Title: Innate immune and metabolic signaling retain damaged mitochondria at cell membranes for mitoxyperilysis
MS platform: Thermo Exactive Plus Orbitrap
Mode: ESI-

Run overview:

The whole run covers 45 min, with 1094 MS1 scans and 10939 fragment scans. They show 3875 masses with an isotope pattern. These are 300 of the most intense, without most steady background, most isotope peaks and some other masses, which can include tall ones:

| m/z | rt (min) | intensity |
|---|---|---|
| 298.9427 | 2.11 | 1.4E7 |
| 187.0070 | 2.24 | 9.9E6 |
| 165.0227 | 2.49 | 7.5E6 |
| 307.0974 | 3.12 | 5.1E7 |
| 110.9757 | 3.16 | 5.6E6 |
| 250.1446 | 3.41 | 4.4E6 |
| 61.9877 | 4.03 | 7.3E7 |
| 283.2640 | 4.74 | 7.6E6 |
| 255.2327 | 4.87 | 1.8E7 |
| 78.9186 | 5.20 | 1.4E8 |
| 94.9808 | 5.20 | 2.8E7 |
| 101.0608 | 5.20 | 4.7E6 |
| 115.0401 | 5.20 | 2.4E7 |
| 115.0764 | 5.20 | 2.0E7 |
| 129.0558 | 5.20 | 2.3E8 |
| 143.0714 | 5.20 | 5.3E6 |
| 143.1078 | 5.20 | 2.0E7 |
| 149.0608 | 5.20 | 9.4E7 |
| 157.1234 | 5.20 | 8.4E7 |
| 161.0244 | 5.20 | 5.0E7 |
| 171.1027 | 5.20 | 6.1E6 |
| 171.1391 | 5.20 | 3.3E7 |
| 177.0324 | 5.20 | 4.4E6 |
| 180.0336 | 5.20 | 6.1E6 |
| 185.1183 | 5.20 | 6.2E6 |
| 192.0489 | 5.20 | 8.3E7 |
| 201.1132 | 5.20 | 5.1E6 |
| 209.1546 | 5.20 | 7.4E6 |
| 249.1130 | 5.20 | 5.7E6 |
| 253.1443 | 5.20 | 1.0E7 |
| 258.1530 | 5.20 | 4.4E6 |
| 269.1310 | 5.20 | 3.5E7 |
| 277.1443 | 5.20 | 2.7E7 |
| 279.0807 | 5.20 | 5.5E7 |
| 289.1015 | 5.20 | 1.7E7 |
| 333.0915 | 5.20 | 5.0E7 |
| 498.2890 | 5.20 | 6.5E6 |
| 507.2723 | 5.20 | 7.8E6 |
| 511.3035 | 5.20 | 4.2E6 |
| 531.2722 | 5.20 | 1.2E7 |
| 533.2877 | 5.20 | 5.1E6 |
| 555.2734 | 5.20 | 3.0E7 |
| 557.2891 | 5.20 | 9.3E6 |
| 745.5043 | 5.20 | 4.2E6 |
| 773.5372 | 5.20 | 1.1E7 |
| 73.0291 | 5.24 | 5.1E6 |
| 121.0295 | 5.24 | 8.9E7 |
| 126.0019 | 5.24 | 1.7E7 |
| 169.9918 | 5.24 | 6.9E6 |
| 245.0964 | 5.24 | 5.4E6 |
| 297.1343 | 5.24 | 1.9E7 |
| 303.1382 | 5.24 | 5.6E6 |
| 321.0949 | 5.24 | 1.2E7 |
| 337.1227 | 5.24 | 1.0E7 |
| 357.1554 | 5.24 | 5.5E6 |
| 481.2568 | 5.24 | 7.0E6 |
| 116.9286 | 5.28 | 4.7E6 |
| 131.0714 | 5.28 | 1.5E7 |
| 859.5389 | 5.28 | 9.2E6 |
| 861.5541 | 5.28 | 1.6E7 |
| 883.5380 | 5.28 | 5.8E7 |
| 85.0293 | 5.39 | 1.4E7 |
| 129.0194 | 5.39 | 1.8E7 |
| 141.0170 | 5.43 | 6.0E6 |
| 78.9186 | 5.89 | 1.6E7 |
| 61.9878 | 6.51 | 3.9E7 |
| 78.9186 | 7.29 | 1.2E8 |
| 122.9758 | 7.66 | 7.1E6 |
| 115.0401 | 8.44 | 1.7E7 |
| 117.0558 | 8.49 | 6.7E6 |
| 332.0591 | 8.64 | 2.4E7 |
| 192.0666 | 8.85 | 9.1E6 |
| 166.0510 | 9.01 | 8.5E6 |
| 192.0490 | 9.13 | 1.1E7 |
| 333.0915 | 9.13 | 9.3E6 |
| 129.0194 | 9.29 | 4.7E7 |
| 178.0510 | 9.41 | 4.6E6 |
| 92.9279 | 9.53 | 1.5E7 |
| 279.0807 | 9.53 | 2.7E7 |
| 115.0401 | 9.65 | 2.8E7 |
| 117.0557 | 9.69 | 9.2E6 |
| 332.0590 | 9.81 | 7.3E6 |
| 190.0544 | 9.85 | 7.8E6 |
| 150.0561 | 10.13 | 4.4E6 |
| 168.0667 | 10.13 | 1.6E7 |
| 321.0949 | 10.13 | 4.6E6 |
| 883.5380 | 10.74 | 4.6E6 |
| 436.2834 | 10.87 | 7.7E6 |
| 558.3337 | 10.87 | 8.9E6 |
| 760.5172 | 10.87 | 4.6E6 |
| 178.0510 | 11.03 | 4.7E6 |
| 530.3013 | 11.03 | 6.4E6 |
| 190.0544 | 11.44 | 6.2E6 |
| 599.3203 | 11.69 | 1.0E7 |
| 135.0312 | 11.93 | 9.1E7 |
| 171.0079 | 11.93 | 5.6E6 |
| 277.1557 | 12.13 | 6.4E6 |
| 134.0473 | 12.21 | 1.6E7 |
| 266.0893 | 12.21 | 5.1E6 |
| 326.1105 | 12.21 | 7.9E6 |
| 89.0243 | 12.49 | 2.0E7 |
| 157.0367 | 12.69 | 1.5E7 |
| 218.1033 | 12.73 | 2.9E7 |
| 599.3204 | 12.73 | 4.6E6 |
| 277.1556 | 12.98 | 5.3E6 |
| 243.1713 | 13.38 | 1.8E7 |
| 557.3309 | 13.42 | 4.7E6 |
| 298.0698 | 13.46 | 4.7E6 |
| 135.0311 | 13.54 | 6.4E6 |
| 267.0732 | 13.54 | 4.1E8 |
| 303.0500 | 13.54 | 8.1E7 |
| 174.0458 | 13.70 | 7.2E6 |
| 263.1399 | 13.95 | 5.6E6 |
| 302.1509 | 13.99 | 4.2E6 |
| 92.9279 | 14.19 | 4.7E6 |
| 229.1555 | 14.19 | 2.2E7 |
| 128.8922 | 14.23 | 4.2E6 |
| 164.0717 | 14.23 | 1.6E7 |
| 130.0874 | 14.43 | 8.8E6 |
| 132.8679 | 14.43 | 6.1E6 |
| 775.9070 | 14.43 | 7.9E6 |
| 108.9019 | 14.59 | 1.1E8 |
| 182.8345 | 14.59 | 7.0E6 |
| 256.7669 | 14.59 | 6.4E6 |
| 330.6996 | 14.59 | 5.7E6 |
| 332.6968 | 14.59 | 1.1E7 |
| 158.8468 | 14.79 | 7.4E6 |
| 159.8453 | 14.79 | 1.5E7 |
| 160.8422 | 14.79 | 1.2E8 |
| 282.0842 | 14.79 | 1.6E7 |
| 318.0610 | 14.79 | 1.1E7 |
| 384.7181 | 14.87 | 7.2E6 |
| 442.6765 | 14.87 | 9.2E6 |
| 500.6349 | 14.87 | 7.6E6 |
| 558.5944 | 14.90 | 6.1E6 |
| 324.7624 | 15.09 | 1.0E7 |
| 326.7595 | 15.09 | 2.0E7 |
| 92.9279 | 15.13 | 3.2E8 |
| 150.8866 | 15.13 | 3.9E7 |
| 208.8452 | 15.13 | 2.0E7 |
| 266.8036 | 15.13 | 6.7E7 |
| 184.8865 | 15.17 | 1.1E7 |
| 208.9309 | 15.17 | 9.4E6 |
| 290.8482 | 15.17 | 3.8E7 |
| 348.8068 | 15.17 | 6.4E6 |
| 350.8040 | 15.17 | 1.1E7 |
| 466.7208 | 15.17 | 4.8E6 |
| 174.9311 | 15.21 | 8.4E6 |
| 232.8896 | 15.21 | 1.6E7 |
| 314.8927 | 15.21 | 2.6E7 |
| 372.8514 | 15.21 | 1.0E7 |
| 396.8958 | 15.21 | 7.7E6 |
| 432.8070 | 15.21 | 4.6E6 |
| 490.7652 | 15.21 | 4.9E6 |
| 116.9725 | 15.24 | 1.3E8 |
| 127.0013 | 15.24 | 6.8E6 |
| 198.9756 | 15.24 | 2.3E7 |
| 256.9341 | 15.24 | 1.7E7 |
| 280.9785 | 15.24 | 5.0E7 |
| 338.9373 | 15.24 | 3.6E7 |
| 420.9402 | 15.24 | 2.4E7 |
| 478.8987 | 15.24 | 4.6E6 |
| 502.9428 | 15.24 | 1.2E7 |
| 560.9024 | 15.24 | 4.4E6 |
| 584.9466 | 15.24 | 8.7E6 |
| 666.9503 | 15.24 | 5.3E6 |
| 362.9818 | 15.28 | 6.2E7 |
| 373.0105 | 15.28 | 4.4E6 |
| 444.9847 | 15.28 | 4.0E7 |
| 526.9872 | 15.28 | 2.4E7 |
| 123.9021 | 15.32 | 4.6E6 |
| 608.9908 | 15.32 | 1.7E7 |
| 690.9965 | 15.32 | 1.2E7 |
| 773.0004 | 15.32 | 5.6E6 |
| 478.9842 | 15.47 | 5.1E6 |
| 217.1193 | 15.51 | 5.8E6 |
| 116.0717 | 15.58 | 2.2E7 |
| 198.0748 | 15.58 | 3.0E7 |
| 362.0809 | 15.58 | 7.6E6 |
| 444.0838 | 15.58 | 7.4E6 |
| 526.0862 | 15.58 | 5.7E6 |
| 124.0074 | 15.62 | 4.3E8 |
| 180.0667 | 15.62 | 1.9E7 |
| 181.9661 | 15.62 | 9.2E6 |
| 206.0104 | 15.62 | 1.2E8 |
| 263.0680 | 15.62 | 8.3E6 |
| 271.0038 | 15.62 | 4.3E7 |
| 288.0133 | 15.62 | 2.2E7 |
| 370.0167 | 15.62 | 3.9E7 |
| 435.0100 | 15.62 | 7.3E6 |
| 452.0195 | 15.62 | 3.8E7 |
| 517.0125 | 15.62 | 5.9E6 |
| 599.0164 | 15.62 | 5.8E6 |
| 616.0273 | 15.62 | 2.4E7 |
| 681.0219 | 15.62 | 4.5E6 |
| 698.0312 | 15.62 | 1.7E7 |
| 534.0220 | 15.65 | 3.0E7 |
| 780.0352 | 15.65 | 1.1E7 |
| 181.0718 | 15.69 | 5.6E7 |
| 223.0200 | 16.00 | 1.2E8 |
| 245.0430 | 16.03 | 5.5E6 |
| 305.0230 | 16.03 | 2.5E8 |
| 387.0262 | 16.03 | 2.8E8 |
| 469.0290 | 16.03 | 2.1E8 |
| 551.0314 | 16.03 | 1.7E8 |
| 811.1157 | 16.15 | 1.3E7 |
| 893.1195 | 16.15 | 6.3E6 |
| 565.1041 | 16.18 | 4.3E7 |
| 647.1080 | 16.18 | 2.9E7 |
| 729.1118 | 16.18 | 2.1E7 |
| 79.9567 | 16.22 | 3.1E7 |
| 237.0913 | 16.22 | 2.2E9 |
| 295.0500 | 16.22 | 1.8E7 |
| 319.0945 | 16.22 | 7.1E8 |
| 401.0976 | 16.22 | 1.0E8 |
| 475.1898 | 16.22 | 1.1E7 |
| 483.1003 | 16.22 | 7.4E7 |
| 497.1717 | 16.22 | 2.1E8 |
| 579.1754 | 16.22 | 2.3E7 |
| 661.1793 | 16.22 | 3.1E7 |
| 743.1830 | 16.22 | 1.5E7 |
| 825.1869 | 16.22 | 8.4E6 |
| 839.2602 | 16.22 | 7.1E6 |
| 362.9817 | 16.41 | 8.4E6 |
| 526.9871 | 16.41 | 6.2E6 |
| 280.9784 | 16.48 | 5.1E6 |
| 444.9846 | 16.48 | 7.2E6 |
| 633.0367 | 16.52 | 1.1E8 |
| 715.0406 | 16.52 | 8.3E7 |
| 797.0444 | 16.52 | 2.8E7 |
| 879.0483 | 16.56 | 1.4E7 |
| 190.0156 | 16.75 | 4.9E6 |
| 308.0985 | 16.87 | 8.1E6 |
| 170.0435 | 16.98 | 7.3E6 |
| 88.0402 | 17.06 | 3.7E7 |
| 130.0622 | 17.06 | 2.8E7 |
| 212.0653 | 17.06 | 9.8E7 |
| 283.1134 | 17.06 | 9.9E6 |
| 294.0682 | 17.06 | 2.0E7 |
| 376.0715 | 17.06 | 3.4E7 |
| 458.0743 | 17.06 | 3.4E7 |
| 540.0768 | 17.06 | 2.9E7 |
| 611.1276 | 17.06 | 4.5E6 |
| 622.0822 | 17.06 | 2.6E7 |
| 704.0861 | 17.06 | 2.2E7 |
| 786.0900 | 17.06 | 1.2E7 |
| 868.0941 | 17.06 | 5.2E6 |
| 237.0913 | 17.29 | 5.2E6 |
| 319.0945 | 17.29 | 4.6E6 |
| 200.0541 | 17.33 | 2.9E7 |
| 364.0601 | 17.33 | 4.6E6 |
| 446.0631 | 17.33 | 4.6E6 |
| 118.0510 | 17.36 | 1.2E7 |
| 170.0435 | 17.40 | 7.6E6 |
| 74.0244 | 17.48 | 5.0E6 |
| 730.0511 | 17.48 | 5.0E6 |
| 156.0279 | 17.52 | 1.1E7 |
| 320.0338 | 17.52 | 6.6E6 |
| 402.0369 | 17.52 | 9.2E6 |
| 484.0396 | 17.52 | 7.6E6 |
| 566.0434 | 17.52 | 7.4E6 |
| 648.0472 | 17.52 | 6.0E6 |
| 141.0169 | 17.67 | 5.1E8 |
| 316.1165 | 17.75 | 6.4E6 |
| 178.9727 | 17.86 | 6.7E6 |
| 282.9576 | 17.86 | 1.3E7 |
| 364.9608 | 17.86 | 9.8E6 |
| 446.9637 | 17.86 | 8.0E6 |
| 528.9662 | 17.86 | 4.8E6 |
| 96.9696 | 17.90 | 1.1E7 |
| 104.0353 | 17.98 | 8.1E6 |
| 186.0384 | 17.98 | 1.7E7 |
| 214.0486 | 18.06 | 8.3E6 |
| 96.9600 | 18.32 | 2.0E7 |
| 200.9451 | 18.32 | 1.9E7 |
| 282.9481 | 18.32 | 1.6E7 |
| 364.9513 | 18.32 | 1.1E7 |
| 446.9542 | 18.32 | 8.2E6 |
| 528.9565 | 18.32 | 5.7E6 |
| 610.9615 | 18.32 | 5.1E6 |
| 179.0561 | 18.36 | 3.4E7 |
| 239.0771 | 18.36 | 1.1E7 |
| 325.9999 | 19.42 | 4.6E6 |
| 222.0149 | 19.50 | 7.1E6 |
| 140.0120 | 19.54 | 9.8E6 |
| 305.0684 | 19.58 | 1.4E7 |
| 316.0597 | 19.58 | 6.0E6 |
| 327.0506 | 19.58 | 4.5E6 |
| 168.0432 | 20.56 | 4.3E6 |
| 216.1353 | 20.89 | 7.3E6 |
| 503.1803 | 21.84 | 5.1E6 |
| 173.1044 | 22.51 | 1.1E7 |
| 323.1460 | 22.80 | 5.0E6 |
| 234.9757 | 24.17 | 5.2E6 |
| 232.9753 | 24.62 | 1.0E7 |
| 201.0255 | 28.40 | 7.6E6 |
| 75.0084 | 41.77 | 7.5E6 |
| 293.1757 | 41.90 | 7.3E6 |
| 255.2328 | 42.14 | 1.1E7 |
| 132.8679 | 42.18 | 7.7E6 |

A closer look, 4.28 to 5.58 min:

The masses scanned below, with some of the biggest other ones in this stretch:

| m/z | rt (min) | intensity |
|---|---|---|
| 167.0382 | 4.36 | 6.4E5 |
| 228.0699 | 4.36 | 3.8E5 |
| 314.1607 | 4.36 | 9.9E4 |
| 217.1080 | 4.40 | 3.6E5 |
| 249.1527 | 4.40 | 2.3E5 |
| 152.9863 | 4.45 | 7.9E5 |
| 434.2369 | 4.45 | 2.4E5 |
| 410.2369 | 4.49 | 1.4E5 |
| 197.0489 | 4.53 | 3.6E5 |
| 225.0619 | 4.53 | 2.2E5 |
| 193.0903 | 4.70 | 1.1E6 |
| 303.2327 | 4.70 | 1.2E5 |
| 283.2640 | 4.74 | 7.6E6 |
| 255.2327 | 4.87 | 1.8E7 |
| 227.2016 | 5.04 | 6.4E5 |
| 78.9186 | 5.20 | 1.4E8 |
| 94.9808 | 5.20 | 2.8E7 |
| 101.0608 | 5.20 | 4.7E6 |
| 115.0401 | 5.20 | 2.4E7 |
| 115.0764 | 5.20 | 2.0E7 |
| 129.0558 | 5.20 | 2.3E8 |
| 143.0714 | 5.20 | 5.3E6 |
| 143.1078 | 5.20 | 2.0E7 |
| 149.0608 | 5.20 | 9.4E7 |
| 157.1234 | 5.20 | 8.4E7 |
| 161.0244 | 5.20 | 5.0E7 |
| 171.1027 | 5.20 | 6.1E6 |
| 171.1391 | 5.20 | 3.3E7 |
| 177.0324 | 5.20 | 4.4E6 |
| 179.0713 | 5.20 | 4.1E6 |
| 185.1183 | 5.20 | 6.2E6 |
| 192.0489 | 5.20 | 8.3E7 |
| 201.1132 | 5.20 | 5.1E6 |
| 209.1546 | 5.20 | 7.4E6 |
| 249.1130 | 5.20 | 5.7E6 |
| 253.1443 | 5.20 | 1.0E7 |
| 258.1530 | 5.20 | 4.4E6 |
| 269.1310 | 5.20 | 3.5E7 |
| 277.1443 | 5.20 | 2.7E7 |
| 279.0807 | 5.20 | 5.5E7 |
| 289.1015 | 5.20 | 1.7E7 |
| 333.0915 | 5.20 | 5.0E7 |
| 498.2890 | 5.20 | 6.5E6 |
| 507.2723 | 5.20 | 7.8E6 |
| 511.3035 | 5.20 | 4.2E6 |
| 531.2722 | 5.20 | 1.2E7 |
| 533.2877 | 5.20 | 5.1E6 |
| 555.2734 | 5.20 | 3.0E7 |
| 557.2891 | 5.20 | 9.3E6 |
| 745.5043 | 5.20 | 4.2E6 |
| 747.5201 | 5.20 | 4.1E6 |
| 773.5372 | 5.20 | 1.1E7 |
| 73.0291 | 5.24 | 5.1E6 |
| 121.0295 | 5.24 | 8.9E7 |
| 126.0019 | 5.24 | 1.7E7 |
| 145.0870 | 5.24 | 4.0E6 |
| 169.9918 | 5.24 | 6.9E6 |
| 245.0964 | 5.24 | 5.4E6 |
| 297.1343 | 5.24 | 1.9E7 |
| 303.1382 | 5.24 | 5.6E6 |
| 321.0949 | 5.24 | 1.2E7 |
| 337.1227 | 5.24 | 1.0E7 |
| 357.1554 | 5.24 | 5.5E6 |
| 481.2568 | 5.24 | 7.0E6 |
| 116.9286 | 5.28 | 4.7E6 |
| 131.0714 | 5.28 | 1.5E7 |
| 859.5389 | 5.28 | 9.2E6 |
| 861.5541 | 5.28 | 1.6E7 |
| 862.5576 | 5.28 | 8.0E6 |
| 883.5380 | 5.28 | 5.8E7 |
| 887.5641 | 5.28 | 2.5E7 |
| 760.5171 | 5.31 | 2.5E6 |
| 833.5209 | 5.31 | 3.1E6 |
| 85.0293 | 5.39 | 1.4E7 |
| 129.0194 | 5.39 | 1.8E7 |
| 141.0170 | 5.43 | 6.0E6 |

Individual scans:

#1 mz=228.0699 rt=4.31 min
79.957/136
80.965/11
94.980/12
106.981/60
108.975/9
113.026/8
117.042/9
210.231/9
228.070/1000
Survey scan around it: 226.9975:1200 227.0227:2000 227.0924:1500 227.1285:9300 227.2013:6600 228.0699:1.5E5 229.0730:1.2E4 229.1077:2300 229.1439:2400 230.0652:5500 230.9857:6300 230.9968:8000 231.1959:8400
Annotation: Likely formula C10H15NO3S ([M-H]-, ion C10H14NO3S-). Confidence 0.97.
Ranked candidates for C10H15NO3S [M-H]-: Cc1cccc(C)c1NCCS(=O)(=O)O (in silico) 12%; Cc1cccc(NCCS(=O)(=O)O)c1C (in silico) 6%; 2-(2-phenylethylamino)ethanesulfonic acid, O=S(=O)(O)CCNCCc1ccccc1 3%; none of these 79%
Annotated peaks: m/z 80.965 HO3S-; m/z 94.980 CH3O3S-; m/z 106.981 C2H3O3S-; m/z 228.070 C10H14NO3S- (precursor)

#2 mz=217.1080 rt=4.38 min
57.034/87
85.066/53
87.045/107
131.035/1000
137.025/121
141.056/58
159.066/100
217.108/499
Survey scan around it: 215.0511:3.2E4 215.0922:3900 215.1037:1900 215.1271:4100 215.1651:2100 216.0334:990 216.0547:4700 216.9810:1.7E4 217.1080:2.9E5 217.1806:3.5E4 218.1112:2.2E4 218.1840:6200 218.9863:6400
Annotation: Likely formula C10H18O5 ([M-H]-, ion C10H17O5-). Confidence 0.97.
Annotated peaks: m/z 57.034 C3H5O-; m/z 85.066 C5H9O-; m/z 87.045 C4H7O2-; m/z 131.035 C5H7O4- (C5H10O lost); m/z 137.025 C7H5O3-; m/z 141.056 C7H9O3- (C3H8O2 lost); m/z 159.066 C7H11O4- (C3H6O lost); m/z 217.108 C10H17O5- (precursor)

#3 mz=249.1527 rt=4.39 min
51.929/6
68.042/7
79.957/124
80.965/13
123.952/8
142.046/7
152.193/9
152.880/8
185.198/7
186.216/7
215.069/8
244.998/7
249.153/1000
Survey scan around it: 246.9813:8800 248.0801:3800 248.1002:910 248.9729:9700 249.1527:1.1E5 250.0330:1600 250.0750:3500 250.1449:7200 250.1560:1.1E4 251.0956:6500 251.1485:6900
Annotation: Likely formula C12H26O3S ([M-H]-, ion C12H25O3S-). Confidence 0.70. Likely class: Organic sulfonic acids and derivatives.
Ranked candidates for C12H26O3S [M-H]-: 1-dodecanesulfonic acid, CCCCCCCCCCCCS(=O)(=O)O 32%; 2-methylundecane-1-sulfonic acid, CCCCCCCCCC(C)CS(=O)(=O)O 6%; 2-ethyldecane-1-sulfonic acid, CCCCCCCCC(CC)CS(=O)(=O)O 6%; none of these 56%
Annotated peaks: m/z 80.965 HO3S-; m/z 249.153 C12H25O3S- (precursor)

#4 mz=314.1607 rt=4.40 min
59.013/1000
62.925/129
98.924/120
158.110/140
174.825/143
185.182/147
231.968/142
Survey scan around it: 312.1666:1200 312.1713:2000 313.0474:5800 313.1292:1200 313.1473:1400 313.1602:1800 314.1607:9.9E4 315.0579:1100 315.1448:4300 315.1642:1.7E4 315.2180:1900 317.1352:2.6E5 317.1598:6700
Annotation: Best ion formula, uncertain: C15H24NO6-. Confidence 0.68.
Annotated peaks: m/z 59.013 C2H3O2-; m/z 158.110 C12H14-•

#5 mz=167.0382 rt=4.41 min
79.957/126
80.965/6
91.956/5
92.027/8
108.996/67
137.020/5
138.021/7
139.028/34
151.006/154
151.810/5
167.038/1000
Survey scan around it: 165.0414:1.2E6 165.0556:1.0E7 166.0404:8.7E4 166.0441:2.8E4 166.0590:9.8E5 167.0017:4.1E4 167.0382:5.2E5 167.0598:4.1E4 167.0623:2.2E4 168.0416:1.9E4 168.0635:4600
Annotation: Likely formula C5H12O4S ([M-H]-, ion C5H11O4S-). Confidence 0.95.
Ranked candidates for C5H12O4S [M-H]-: 3-hydroxy-3-methylbutane-1-sulfonic acid, CC(C)(O)CCS(=O)(=O)O 12%; 3-hydroxy-3-methylbutane-2-sulfonic acid, CC(C(C)(C)O)S(=O)(=O)O 11%; 3-hydroxypentane-2-sulfonic acid, CCC(O)C(C)S(=O)(=O)O 4%; none of these 73%
Annotated peaks: m/z 108.996 C2H5O3S- (C3H6O lost); m/z 151.006 C4H7O4S- (CH4 lost); m/z 167.038 C5H11O4S- (precursor)

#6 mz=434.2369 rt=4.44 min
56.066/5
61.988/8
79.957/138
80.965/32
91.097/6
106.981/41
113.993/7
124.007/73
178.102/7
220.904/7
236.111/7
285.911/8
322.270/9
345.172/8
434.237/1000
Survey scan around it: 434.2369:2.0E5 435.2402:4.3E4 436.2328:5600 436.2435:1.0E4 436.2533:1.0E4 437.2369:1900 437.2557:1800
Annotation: A weak lead: FA 22:6 amide of taurine, C24H37NO4S, [M-H]-. Confidence 0.77.
Annotated peaks: m/z 80.965 HO3S-; m/z 106.981 C2H3O3S-; m/z 124.007 C2H6NO3S-; m/z 236.111 C13H18NOS-; m/z 434.237 C24H36NO4S- (precursor)

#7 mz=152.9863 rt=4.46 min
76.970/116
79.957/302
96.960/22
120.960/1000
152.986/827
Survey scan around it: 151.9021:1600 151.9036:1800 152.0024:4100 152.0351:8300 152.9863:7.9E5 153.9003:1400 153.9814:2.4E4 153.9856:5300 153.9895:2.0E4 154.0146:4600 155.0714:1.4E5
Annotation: [M-H]- of C3H6O5S; a weak lead is 2-methoxy-2-oxoethanesulfonic acid, COC(=O)CS(=O)(=O)O or something close to it. Confidence 0.51.
Ranked candidates for C3H6O5S [M-H]-: 2-methoxy-2-oxoethanesulfonic acid, COC(=O)CS(=O)(=O)O 43%; none of these 57%
Annotated peaks: m/z 76.970 CHO2S- (C2H4O3 lost); m/z 120.960 C2HO4S- (CH4O lost); m/z 152.986 C3H5O5S- (precursor)

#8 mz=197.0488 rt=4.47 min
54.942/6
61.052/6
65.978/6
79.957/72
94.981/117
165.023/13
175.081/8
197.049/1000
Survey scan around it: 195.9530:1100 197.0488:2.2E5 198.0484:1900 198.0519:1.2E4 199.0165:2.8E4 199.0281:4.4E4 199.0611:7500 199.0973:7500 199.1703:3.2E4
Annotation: Likely formula C6H14O5S ([M-H]-, ion C6H13O5S-). Confidence 0.94.
Annotated peaks: m/z 94.981 CH3O3S-; m/z 165.023 C5H9O4S- (CH4O lost); m/z 197.049 C6H13O5S- (precursor)

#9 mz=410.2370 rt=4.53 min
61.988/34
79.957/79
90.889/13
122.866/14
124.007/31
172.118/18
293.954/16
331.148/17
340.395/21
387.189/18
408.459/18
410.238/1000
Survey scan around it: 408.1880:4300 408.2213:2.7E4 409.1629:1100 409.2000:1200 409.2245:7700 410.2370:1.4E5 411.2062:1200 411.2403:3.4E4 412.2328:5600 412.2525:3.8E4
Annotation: Tentative formulas, best first: C22H36NO4S-, score 0.37.

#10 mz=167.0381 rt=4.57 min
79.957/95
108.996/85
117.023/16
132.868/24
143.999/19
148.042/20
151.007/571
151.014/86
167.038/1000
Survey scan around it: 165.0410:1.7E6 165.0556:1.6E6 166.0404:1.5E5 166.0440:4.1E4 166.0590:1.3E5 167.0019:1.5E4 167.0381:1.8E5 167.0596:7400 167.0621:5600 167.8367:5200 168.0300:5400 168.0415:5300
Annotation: Likely formula C5H12O4S ([M-H]-, ion C5H11O4S-). Confidence 0.93.
Ranked candidates for C5H12O4S [M-H]-: 3-hydroxy-3-methylbutane-1-sulfonic acid, CC(C)(O)CCS(=O)(=O)O 12%; 3-hydroxy-3-methylbutane-2-sulfonic acid, CC(C(C)(C)O)S(=O)(=O)O 11%; 3-hydroxypentane-2-sulfonic acid, CCC(O)C(C)S(=O)(=O)O 4%; none of these 73%
Annotated peaks: m/z 108.996 C2H5O3S- (C3H6O lost); m/z 151.007 C4H7O4S- (CH4 lost); m/z 167.038 C5H11O4S- (precursor)

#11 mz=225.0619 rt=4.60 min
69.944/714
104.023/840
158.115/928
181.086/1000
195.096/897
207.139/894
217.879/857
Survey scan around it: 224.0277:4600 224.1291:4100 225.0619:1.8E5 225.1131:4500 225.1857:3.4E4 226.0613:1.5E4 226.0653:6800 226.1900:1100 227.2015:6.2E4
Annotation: Best ion formula, uncertain: C7H13O8-.

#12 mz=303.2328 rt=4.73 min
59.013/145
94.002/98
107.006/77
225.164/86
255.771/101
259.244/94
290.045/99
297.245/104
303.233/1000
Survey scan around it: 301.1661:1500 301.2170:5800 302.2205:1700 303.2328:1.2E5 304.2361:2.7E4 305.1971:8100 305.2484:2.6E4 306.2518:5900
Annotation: Best ion formula, uncertain: C20H31O2-.

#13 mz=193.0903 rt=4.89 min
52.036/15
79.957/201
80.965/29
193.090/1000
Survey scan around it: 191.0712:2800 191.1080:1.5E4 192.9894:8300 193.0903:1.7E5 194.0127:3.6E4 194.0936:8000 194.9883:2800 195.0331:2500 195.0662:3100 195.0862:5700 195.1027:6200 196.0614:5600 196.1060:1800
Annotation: Likely formula C8H18O3S ([M-H]-, ion C8H17O3S-). Confidence 0.93. Likely class: Organic sulfonic acids and derivatives.
Ranked candidates for C8H18O3S [M-H]-: octane-1-sulfonic acid, CCCCCCCCS(=O)(=O)O 48%; none of these 52%
Annotated peaks: m/z 80.965 HO3S-; m/z 193.090 C8H17O3S- (precursor)

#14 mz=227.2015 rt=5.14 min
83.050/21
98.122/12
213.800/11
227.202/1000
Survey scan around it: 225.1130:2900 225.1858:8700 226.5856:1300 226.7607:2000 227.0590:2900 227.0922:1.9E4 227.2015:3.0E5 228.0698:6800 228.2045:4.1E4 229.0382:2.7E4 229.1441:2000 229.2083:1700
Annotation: Composition C14H27O2-; not identified further.

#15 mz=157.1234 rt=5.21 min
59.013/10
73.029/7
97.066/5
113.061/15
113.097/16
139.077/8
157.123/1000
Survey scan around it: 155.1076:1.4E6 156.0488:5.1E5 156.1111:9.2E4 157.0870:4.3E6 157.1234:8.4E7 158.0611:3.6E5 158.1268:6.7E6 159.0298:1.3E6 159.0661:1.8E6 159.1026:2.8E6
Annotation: Likely formula C9H18O2 ([M-H]-, ion C9H17O2-). Confidence 1.00.
Ranked candidates for C9H18O2 [M-H]-: Perlargonic acid, CCCCCCCCC(=O)O 6%; 3,4,5-trimethylhexanoic acid, CC(C)C(C)C(C)CC(=O)O 5%; 2-ethylheptanoic acid, CCCCCC(CC)C(=O)O 5%; 4-methyl-3-propan-2-ylpentanoic acid, CC(C)C(CC(=O)O)C(C)C 4%; 3,5,5-trimethyl-hexanoic acid, CC(CC(=O)O)CC(C)(C)C 4%; none of these 76%
Annotated peaks: m/z 59.013 C2H3O2- (C7H14 lost); m/z 73.029 C3H5O2- (C6H12 lost); m/z 97.066 C6H9O- (C3H8O lost); m/z 113.061 C6H9O2- (C3H8 lost); m/z 113.097 C7H13O- (C2H4O lost); m/z 157.123 C9H17O2- (precursor)

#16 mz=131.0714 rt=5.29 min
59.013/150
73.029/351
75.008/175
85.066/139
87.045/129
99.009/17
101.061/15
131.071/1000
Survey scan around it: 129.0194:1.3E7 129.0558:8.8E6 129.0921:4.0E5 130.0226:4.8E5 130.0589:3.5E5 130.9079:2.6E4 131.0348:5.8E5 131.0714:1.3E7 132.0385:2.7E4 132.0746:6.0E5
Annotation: Composition C6H11O3-; not identified further. Confidence 1.00.
Annotated peaks: m/z 59.013 C2H3O2- (C4H8O lost); m/z 73.029 C3H5O2- (C3H6O lost); m/z 75.008 C2H3O3- (C4H8 lost); m/z 85.066 C5H9O- (CH2O2 lost); m/z 87.045 C4H7O2- (C2H4O lost); m/z 101.061 C5H9O2- (CH2O lost); m/z 131.071 C6H11O3- (precursor)

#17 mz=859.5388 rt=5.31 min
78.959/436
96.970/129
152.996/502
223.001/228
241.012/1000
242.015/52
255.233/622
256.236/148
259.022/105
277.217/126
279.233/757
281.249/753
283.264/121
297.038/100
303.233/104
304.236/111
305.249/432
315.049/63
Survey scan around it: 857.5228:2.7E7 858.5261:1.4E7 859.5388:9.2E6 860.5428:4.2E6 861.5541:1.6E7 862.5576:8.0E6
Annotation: Lipid: PI 36:3 (C45H81O13P, [M-H]-).
Annotated peaks: m/z 78.959 O3P-; m/z 96.970 H2O4P-; m/z 152.996 C3H6O5P-; m/z 223.001 C6H8O7P-; m/z 241.012 C6H10O8P-; m/z 255.233 C16H31O2-; m/z 259.022 C6H12O9P-; m/z 277.217 C18H29O2-; m/z 279.233 C18H31O2-; m/z 281.249 C18H33O2-; m/z 283.264 C18H35O2-; m/z 297.038 C9H14O9P-; m/z 303.233 C20H31O2-; m/z 305.249 C20H33O2-; m/z 315.049 C9H16O10P-

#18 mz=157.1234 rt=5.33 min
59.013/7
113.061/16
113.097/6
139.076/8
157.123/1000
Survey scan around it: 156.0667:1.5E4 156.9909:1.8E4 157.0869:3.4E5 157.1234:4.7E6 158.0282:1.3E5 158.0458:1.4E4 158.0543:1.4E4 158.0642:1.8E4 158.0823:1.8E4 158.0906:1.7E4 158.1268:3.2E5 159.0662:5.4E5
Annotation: Likely formula C9H18O2 ([M-H]-, ion C9H17O2-). Confidence 0.99. Likely class: Fatty Acyls.
Annotated peaks: m/z 59.013 C2H3O2- (C7H14 lost); m/z 113.061 C6H9O2- (C3H8 lost); m/z 113.097 C7H13O- (C2H4O lost); m/z 157.123 C9H17O2- (precursor)

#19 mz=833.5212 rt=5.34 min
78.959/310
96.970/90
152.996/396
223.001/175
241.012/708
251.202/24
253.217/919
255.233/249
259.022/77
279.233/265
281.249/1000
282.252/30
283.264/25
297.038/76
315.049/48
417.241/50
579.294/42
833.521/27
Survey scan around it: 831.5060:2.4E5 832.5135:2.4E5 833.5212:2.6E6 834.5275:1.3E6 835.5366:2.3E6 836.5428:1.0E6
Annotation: The fragments point to phosphatidylinositol: PI 16:1_18:1, C43H79O13P, [M-H]-.
Annotated peaks: m/z 78.959 O3P-; m/z 96.970 H2O4P-; m/z 152.996 C3H6O5P-; m/z 223.001 C6H8O7P-; m/z 241.012 C6H10O8P-; m/z 253.217 C16H29O2-; m/z 255.233 C16H31O2-; m/z 259.022 C6H12O9P-; m/z 279.233 C18H31O2-; m/z 281.249 C18H33O2-; m/z 297.038 C9H14O9P-; m/z 315.049 C9H16O10P-; m/z 417.241 C21H38O6P-; m/z 579.294 C27H48O11P-; m/z 833.521 C43H78O13P- (precursor)

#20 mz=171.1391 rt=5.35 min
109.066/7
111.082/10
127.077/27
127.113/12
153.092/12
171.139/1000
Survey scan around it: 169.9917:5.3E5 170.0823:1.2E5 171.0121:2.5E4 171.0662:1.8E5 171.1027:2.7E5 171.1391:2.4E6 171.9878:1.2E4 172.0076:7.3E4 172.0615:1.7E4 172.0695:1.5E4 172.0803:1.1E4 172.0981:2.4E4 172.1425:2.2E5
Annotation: Likely formula C10H20O2 ([M-H]-, ion C10H19O2-). Confidence 0.98.
Annotated peaks: m/z 109.066 C7H9O-; m/z 111.082 C7H11O- (C3H8O lost); m/z 127.077 C7H11O2- (C3H8 lost); m/z 127.113 C8H15O- (C2H4O lost); m/z 171.139 C10H19O2- (precursor)

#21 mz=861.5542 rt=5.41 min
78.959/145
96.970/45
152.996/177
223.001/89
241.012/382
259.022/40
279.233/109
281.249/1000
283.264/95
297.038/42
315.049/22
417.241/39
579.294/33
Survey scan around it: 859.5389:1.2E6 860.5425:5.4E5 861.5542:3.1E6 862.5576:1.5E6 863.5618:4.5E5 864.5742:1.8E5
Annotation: Lipid: PI 18:1_18:1 (C45H83O13P, [M-H]-).
Annotated peaks: m/z 78.959 O3P-; m/z 96.970 H2O4P-; m/z 152.996 C3H6O5P-; m/z 223.001 C6H8O7P-; m/z 241.012 C6H10O8P-; m/z 279.233 C18H31O2-; m/z 281.249 C18H33O2-; m/z 283.264 C18H35O2-; m/z 297.038 C9H14O9P-

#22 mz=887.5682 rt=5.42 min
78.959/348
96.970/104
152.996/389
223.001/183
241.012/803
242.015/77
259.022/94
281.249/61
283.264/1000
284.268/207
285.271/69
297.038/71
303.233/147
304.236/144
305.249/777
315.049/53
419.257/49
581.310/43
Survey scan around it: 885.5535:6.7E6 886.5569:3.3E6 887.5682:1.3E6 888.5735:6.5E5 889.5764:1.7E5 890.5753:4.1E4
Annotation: Level 3: PI 18:0_20:3 | C47H85O13P | [M-H]-.
Annotated peaks: m/z 78.959 O3P-; m/z 96.970 H2O4P-; m/z 152.996 C3H6O5P-; m/z 223.001 C6H8O7P-; m/z 241.012 C6H10O8P-; m/z 259.022 C6H12O9P-; m/z 281.249 C18H33O2-; m/z 283.264 C18H35O2-; m/z 297.038 C9H14O9P-; m/z 303.233 C20H31O2-; m/z 305.249 C20H33O2-; m/z 315.049 C9H16O10P-; m/z 419.257 C21H40O6P-; m/z 581.310 C27H50O11P-

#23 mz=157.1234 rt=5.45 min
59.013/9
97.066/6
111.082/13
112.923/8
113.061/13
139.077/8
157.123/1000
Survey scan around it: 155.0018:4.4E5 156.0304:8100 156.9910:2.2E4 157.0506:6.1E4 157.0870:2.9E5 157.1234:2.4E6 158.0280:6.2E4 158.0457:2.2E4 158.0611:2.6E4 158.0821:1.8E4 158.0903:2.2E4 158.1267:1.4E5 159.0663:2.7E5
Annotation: Likely formula C9H18O2 ([M-H]-, ion C9H17O2-). Confidence 0.97. Likely class: Fatty Acyls.
Ranked candidates for C9H18O2 [M-H]-: Heptyl acetate, CCCCCCCOC(C)=O 6%; 3,4,5-trimethylhexanoic acid, CC(C)C(C)C(C)CC(=O)O 5%; 4-methyl-3-propan-2-ylpentanoic acid, CC(C)C(CC(=O)O)C(C)C 5%; Perlargonic acid, CCCCCCCCC(=O)O 4%; none of these 80%
Annotated peaks: m/z 59.013 C2H3O2- (C7H14 lost); m/z 97.066 C6H9O- (C3H8O lost); m/z 111.082 C7H11O- (C2H6O lost); m/z 113.061 C6H9O2- (C3H8 lost); m/z 157.123 C9H17O2- (precursor)

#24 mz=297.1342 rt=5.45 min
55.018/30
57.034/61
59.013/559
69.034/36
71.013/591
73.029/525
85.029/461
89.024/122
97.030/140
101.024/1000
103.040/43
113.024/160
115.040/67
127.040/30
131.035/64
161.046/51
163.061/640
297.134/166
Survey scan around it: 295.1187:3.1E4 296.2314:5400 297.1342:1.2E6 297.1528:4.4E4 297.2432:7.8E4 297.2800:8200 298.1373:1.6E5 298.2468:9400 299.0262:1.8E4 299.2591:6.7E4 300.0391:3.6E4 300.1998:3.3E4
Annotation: Likely formula C15H22O6 ([M-H]-, ion C15H21O6-). Confidence 0.99.
Annotated peaks: m/z 57.034 C3H5O-; m/z 59.013 C2H3O2-; m/z 71.013 C3H3O2-; m/z 73.029 C3H5O2-; m/z 85.029 C4H5O2-; m/z 89.024 C3H5O3-; m/z 97.030 C5H5O2-; m/z 101.024 C4H5O3-; m/z 103.040 C4H7O3-; m/z 113.024 C5H5O3-; m/z 115.040 C5H7O3-; m/z 131.035 C5H7O4-; m/z 161.046 C6H9O5-; m/z 163.061 C6H11O5-; m/z 297.134 C15H21O6- (precursor)

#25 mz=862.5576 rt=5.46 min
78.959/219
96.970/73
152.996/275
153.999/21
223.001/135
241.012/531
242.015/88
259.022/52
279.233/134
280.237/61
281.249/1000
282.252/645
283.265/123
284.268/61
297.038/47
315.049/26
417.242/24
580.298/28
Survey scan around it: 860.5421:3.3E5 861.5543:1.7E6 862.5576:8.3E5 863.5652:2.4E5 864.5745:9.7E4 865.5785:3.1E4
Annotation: Probably PI 36:2, C45H83O13P, as [M-H]-. What was isolated is the M+1 isotope of that ion. Confidence 0.79.

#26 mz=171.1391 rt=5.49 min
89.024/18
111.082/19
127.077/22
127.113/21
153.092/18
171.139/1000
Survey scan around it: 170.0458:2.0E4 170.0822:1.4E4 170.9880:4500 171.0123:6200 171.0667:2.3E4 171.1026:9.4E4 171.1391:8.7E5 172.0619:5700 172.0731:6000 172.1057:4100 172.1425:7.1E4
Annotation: Likely formula C10H20O2 ([M-H]-, ion C10H19O2-). Confidence 0.98.
Annotated peaks: m/z 111.082 C7H11O- (C3H8O lost); m/z 127.077 C7H11O2- (C3H8 lost); m/z 127.113 C8H15O- (C2H4O lost); m/z 171.139 C10H19O2- (precursor)

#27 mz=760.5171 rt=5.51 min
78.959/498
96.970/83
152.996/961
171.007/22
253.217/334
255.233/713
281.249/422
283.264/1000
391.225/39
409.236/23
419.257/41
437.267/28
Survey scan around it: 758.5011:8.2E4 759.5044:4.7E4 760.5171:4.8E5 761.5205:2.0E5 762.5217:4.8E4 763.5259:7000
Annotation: Likely formula C40H76NO10P ([M-H]-, ion C40H75NO10P-). Confidence 0.97.
Annotated peaks: m/z 78.959 O3P-; m/z 96.970 H2O4P-; m/z 152.996 C3H6O5P-; m/z 253.217 C16H29O2-; m/z 255.233 C16H31O2-; m/z 281.249 C18H33O2-; m/z 283.264 C18H35O2-; m/z 419.257 C21H40O6P-

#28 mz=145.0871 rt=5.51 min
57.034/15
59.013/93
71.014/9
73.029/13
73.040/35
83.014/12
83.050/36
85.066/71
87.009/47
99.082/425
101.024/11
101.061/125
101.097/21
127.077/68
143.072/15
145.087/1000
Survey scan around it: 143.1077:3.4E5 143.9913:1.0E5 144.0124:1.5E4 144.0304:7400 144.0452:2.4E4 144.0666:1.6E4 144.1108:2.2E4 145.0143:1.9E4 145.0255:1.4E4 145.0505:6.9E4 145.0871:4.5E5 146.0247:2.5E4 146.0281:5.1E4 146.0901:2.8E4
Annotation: Composition C7H13O3-; not identified further. Confidence 1.00.
Annotated peaks: m/z 59.013 C2H3O2- (C5H10O lost); m/z 83.050 C5H7O- (C2H6O2 lost); m/z 85.066 C5H9O- (C2H4O2 lost); m/z 87.009 C3H3O3- (C4H10 lost); m/z 99.082 C6H11O- (CH2O2 lost); m/z 101.061 C5H9O2- (C2H4O lost); m/z 101.097 C6H13O- (CO2 lost); m/z 127.077 C7H11O2- (H2O lost); m/z 145.087 C7H13O3- (precursor)

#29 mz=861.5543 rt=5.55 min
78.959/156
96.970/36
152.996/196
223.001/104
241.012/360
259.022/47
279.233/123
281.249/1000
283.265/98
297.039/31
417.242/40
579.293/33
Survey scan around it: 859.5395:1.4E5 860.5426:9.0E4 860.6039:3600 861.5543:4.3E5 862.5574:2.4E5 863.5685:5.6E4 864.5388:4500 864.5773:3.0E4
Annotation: [M-H]- of PI 18:1_18:1, C45H83O13P (rule-based lipid annotation).
Annotated peaks: m/z 78.959 O3P-; m/z 152.996 C3H6O5P-; m/z 223.001 C6H8O7P-; m/z 241.012 C6H10O8P-; m/z 259.022 C6H12O9P-; m/z 279.233 C18H31O2-; m/z 281.249 C18H33O2-; m/z 283.265 C18H35O2-

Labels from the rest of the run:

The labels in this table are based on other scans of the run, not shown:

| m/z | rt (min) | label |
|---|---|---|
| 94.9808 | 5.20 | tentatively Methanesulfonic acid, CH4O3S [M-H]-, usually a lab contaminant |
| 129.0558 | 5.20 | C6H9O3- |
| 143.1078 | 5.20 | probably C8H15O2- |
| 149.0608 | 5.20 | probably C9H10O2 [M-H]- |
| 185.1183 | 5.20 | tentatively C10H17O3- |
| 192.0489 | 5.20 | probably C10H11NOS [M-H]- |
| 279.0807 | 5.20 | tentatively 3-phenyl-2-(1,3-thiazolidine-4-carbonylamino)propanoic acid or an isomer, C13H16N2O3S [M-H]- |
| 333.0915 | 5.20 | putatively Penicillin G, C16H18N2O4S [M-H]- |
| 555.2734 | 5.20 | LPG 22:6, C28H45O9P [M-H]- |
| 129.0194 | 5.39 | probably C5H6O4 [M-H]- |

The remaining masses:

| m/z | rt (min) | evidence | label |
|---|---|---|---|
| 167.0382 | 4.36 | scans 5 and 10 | probably C5H12O4S [M-H]- |
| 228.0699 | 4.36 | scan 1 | probably C10H15NO3S [M-H]- |
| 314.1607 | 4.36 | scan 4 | tentatively C15H24NO6- |
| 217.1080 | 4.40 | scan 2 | probably C10H18O5 [M-H]- |
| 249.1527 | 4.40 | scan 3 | probably C12H26O3S [M-H]- |
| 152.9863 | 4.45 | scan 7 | tentatively 2-methoxy-2-oxoethanesulfonic acid or an isomer, C3H6O5S [M-H]- |
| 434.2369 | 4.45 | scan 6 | tentatively FA 22:6 amide of taurine, C24H37NO4S [M-H]- |
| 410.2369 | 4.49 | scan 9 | not assigned |
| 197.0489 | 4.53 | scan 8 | probably C6H14O5S [M-H]- |
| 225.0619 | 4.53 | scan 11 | tentatively C7H13O8- |
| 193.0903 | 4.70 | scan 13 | probably C8H18O3S [M-H]- |
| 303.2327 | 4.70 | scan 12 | tentatively C20H31O2- |
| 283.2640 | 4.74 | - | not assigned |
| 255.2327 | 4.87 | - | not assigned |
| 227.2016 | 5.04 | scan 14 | probably C14H27O2- |
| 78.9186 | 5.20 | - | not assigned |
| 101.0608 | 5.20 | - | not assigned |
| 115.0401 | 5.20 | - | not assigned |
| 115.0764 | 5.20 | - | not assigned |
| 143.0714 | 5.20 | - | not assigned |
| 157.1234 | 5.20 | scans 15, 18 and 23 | probably C9H18O2 [M-H]- |
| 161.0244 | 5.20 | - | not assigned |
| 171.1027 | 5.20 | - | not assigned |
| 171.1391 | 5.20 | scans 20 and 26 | probably C10H20O2 [M-H]- |
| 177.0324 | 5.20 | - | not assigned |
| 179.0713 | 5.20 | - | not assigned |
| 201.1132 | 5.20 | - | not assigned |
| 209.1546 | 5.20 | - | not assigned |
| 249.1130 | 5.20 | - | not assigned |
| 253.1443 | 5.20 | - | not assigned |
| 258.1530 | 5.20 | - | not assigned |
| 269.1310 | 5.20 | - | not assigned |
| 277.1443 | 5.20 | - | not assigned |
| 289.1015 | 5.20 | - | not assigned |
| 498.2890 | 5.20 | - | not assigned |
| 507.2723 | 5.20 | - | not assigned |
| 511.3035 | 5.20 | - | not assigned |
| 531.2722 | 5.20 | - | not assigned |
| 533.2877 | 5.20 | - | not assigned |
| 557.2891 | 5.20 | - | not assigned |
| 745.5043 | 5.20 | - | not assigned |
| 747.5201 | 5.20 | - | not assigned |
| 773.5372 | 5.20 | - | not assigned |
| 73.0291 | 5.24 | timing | probably an in-source fragment of the molecule that gives 157.1234 (C9H18O2) |
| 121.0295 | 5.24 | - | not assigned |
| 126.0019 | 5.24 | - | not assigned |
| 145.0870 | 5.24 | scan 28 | C7H13O3- |
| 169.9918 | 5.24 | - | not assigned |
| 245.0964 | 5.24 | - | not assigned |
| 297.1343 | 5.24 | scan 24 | probably C15H22O6 [M-H]- |
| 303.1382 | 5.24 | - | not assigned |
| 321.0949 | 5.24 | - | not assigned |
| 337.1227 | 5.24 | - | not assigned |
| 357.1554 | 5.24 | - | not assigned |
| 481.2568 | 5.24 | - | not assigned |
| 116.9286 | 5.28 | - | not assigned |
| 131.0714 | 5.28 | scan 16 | C6H11O3- |
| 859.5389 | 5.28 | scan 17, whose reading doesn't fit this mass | not assigned |
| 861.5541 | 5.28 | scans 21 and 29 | PI 18:1_18:1, C45H83O13P [M-H]- |
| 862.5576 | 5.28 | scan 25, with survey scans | probably an isotope peak of 861.5541 |
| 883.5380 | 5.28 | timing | probably [M+Na-2H]- of the molecule that gives 861.5541 (PI 18:1_18:1) |
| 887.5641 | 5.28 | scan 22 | PI 18:0_20:3, C47H85O13P [M-H]- |
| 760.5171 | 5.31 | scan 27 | probably C40H76NO10P [M-H]- |
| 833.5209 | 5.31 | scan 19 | PI 16:1_18:1, C43H79O13P [M-H]- |
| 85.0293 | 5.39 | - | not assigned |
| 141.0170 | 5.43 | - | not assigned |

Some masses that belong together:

- At 5.20 min, 2 masses probably come from one molecule, C9H18O2: 157.1234 [M-H]- and 73.0291 fragment.
- At 5.28 min, 2 masses probably come from one molecule, PI 18:1_18:1 (C45H83O13P): 861.5541 [M-H]- and 883.5380 [M+Na-2H]-.